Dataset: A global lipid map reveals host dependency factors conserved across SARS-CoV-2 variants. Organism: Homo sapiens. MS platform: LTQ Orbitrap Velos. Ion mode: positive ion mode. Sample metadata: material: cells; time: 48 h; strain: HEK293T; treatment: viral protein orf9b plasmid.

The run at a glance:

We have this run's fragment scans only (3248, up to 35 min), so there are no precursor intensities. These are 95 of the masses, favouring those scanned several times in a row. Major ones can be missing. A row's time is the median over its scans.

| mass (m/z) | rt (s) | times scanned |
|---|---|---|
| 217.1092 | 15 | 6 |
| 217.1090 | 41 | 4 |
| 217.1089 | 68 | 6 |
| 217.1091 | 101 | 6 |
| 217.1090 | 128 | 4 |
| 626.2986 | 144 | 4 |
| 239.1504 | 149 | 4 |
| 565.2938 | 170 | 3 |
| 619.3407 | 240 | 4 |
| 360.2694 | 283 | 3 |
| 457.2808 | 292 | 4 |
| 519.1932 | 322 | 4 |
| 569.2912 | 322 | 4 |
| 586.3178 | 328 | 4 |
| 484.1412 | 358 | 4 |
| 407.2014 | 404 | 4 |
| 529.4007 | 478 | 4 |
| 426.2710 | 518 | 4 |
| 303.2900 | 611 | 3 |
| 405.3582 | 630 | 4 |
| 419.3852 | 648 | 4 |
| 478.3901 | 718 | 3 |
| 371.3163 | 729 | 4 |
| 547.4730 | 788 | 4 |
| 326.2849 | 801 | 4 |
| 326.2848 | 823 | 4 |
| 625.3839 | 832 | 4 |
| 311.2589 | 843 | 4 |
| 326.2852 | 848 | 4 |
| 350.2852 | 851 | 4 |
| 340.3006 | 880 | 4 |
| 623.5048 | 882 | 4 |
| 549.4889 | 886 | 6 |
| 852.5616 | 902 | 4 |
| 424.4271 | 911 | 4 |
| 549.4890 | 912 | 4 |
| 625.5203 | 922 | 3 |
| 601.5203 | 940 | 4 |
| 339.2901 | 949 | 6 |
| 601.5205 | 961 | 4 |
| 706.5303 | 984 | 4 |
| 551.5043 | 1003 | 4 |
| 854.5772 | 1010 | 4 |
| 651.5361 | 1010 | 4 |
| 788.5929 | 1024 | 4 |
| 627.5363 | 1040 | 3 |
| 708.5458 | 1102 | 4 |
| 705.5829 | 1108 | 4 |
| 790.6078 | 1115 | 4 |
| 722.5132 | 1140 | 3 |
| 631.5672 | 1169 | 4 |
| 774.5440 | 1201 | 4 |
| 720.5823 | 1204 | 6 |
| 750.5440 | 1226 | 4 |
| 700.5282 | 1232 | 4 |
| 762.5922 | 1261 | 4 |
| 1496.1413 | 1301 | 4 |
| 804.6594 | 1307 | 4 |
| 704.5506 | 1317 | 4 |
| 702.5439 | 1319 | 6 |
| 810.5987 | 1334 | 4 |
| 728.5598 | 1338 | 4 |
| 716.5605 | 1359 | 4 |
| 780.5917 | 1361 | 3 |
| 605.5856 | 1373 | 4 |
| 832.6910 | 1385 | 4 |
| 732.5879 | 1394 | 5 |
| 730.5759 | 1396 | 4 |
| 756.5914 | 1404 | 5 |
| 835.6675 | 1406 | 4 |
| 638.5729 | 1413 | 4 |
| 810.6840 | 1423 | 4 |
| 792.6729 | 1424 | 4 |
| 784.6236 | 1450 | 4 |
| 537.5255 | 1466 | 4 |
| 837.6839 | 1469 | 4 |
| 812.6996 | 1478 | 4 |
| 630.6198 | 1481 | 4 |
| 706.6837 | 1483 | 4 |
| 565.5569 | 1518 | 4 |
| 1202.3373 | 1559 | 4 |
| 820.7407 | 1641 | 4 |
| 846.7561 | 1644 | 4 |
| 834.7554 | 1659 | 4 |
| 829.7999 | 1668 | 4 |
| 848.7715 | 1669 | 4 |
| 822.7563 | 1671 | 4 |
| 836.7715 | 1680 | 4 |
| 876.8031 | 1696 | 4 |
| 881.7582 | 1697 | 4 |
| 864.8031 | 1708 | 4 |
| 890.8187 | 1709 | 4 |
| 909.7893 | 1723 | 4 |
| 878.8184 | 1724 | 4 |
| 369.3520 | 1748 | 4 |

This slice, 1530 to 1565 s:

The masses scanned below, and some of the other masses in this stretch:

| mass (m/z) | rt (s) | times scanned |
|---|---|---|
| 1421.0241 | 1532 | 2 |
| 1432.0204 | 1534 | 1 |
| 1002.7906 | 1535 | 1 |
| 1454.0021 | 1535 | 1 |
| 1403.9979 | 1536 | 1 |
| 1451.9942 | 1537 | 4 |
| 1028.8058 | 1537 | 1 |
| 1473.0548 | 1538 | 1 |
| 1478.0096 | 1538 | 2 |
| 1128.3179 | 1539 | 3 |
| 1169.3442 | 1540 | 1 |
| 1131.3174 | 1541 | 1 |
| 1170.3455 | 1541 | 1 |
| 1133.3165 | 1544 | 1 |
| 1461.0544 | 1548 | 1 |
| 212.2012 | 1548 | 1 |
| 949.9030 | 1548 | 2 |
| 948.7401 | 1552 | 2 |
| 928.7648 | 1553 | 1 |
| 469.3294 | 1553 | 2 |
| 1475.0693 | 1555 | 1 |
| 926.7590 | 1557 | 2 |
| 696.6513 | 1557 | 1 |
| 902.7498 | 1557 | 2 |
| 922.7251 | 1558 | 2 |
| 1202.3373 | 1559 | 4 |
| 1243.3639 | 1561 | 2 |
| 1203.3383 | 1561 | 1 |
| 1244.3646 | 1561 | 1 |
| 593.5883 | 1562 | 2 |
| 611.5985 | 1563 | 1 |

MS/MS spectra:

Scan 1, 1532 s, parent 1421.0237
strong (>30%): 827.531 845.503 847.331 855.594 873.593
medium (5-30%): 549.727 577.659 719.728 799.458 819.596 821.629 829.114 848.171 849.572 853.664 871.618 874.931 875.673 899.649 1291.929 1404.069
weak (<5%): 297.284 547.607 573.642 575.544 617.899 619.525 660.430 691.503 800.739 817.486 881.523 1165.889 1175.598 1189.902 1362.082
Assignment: Ion formula probably C77H148NO17P2+. A better scan would help confirm this. Much of the strong signal is not assigned to this ion.

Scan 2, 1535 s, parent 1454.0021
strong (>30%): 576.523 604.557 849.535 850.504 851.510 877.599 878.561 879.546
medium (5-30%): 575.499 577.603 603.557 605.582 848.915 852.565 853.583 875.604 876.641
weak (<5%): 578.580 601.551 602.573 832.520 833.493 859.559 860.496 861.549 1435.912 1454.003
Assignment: Ion formula probably C79H146NaO17P2+. What was isolated is the M+2 isotope of that ion.

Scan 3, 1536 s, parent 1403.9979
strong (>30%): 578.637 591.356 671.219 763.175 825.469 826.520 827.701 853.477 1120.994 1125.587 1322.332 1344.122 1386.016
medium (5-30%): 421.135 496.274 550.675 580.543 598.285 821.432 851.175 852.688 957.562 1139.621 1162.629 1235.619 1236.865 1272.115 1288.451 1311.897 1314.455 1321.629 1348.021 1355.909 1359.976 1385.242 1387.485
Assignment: Ion formula probably C77H145O17P2+. This ion alone may not settle the call.

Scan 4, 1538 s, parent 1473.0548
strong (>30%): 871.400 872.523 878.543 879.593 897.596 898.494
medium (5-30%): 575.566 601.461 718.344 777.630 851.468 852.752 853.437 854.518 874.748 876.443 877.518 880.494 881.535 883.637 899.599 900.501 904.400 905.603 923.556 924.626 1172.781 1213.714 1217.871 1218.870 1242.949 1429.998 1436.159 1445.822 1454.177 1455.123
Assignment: Ion formula probably C81H152NO17P2+. Much of the strong signal is not assigned to this ion.

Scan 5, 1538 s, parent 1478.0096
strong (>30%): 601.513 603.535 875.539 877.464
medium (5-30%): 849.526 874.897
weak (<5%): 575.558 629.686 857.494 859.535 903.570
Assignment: Ion formula probably C81H148NaO17P2+. A better scan would help confirm this. Much of the strong signal is not assigned to this ion.

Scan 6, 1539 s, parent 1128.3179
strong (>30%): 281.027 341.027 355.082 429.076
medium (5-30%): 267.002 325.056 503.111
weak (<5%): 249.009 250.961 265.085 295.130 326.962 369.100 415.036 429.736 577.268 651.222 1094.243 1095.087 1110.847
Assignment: Likely siloxane background ion. A better scan would help confirm this.

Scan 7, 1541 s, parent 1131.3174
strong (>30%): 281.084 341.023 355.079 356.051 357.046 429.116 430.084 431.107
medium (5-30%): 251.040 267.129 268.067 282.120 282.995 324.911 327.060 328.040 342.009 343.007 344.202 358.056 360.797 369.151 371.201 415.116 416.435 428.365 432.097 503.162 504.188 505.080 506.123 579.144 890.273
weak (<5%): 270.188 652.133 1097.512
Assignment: Ion formula probably C50H60NaO28+.
Assigned peaks: 505.080 C17H22NaO16+ | 504.188 C40H24+• | 432.097 C26H17NaO5+• | 429.116 C20H22NaO9+ | 415.116 C23H20NaO6+ | 371.201 C26H27O2+ | 357.046 C14H13O11+ | 356.051 C16H13NaO8+• | 355.079 C17H16NaO7+ | 343.007 C14H8NaO9+ | 282.995 C7H7O12+ | 281.084 C8H18NaO9+ | 251.040 C8H11O9+

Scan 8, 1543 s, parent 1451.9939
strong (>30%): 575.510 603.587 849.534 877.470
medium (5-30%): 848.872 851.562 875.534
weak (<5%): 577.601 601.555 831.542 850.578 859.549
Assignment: Ion formula probably C79H146NaO17P2+. A better scan would help confirm this. Much of the strong signal is not assigned to this ion.

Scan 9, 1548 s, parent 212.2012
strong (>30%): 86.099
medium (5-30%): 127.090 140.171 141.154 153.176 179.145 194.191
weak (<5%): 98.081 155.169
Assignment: Ion formula probably C13H26NO+. Much of the strong signal is not assigned to this ion.

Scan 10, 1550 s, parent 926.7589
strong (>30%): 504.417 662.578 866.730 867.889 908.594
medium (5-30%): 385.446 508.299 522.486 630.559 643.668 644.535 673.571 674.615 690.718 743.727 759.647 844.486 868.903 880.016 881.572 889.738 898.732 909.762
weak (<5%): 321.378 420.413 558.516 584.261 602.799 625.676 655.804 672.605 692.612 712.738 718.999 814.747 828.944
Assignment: Ion formula probably C54H105NO8P+. This ion alone may not settle the call.

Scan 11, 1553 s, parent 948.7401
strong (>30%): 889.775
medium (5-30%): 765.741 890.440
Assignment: Ion formula probably C54H104NNaO8P+. A better scan would help confirm this.

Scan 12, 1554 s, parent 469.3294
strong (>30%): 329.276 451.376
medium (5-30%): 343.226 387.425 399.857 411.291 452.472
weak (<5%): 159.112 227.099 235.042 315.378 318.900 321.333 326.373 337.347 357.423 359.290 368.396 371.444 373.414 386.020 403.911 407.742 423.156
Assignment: Ion formula probably C26H41N6O2+. A better scan would help confirm this.

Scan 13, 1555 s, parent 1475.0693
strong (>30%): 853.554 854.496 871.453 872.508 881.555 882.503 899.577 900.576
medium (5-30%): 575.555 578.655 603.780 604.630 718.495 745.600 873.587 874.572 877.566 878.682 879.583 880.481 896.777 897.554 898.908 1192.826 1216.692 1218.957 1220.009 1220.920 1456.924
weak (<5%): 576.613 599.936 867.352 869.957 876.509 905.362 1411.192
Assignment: Ion formula probably C81H154NO17P2+. Much of the strong signal is not assigned to this ion.

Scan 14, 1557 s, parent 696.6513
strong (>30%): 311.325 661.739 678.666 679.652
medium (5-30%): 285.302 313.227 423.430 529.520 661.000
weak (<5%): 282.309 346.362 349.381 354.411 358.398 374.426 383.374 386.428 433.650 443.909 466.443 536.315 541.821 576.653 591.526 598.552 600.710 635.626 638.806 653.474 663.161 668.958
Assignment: Ion formula probably C43H86NO5+. Much of the strong signal is not assigned to this ion.

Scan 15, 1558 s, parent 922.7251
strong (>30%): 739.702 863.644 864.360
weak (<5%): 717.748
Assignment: Ion formula probably C52H102NNaO8P+. This ion alone may not settle the call.

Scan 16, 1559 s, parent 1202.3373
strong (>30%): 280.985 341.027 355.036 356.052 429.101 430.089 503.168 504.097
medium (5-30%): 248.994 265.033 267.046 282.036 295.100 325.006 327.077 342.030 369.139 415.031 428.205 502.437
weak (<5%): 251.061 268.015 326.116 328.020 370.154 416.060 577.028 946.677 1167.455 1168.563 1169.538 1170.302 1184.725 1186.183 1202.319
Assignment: Likely siloxane background ion. A better scan would help confirm this.

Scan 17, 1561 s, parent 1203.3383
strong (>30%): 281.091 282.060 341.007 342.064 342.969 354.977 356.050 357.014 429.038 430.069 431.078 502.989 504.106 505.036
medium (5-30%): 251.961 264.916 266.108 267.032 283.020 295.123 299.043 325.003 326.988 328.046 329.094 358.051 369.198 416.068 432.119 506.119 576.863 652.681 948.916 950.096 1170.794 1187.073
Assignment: Likely siloxane background ion. A better scan would help confirm this.

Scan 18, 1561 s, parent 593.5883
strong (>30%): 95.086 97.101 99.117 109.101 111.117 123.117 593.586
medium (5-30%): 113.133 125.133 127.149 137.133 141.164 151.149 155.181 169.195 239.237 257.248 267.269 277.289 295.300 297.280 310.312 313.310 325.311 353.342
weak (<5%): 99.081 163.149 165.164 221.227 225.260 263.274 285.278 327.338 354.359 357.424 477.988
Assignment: Formula candidates: C39H77O3+ 0.80. If right, neutral C39H76O3, [M+H]+. If C39H77O3+: fragments: 353.342 C23H45O2+, 325.311 C21H41O2+, 297.280 C19H37O2+, 295.300 C20H39O+, 277.289 C20H37+, 267.269 C18H35O+, 263.274 C19H35+, 257.248 C16H33O2+, 239.237 C16H31O+, 221.227 C16H29+, 169.195 C12H25+, 165.164 C12H21+, 155.181 C11H23+, 151.149 C11H19+, 141.164 C10H21+, 137.133 C10H17+, 127.149 C9H19+, 125.133 C9H17+, 123.117 C9H15+, 113.133 C8H17+, 111.117 C8H15+, 109.101 C8H13+, 99.117 C7H15+, 97.101 C7H13+, 95.086 C7H11+.

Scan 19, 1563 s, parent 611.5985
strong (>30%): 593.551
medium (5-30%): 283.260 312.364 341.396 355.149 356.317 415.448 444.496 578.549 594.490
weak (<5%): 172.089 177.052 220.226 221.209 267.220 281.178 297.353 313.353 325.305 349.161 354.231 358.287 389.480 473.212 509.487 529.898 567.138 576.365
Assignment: The ion is C39H79O4+. A better scan would help confirm this. Much of the strong signal is not assigned to this ion.

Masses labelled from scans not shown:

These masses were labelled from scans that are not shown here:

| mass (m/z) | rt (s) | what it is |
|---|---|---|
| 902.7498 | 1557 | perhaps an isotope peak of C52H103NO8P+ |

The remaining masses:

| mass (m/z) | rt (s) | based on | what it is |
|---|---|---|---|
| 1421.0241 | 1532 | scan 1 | tentatively C77H148NO17P2+ (the spectrum may be mixed) |
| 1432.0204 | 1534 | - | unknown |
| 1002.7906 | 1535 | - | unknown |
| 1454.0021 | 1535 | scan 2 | perhaps an isotope peak of C79H146NaO17P2+ |
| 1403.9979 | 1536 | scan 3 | tentatively C77H145O17P2+ |
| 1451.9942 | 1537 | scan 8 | tentatively C79H146NaO17P2+ (the spectrum may be mixed) |
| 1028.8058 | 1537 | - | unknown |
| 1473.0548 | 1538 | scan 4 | tentatively C81H152NO17P2+ (the spectrum may be mixed) |
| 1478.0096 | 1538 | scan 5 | tentatively C81H148NaO17P2+ (the spectrum may be mixed) |
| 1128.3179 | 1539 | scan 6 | probably a siloxane background ion |
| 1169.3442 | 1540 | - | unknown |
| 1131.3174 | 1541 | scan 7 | tentatively C50H60NaO28+ |
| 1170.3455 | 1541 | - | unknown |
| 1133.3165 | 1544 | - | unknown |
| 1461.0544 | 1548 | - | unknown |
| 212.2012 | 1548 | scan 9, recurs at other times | tentatively C13H26NO+ (the spectrum may be mixed) (perhaps background, or a peak's tail) |
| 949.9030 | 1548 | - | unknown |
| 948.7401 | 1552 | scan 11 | tentatively C54H104NNaO8P+ |
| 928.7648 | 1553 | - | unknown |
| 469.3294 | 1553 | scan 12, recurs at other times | tentatively C26H41N6O2+ (perhaps background, or a peak's tail) |
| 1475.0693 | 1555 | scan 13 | tentatively C81H154NO17P2+ (the spectrum may be mixed) |
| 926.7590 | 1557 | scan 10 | tentatively C54H105NO8P+ |
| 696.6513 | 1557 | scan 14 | tentatively C43H86NO5+ (the spectrum may be mixed) |
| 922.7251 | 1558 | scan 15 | tentatively C52H102NNaO8P+ |
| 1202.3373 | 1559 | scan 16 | probably a siloxane background ion |
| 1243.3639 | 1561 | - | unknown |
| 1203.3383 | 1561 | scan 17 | probably a siloxane background ion |
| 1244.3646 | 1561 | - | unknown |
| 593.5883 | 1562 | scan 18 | unknown |
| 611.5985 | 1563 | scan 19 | probably C39H79O4+ (the spectrum may be mixed) |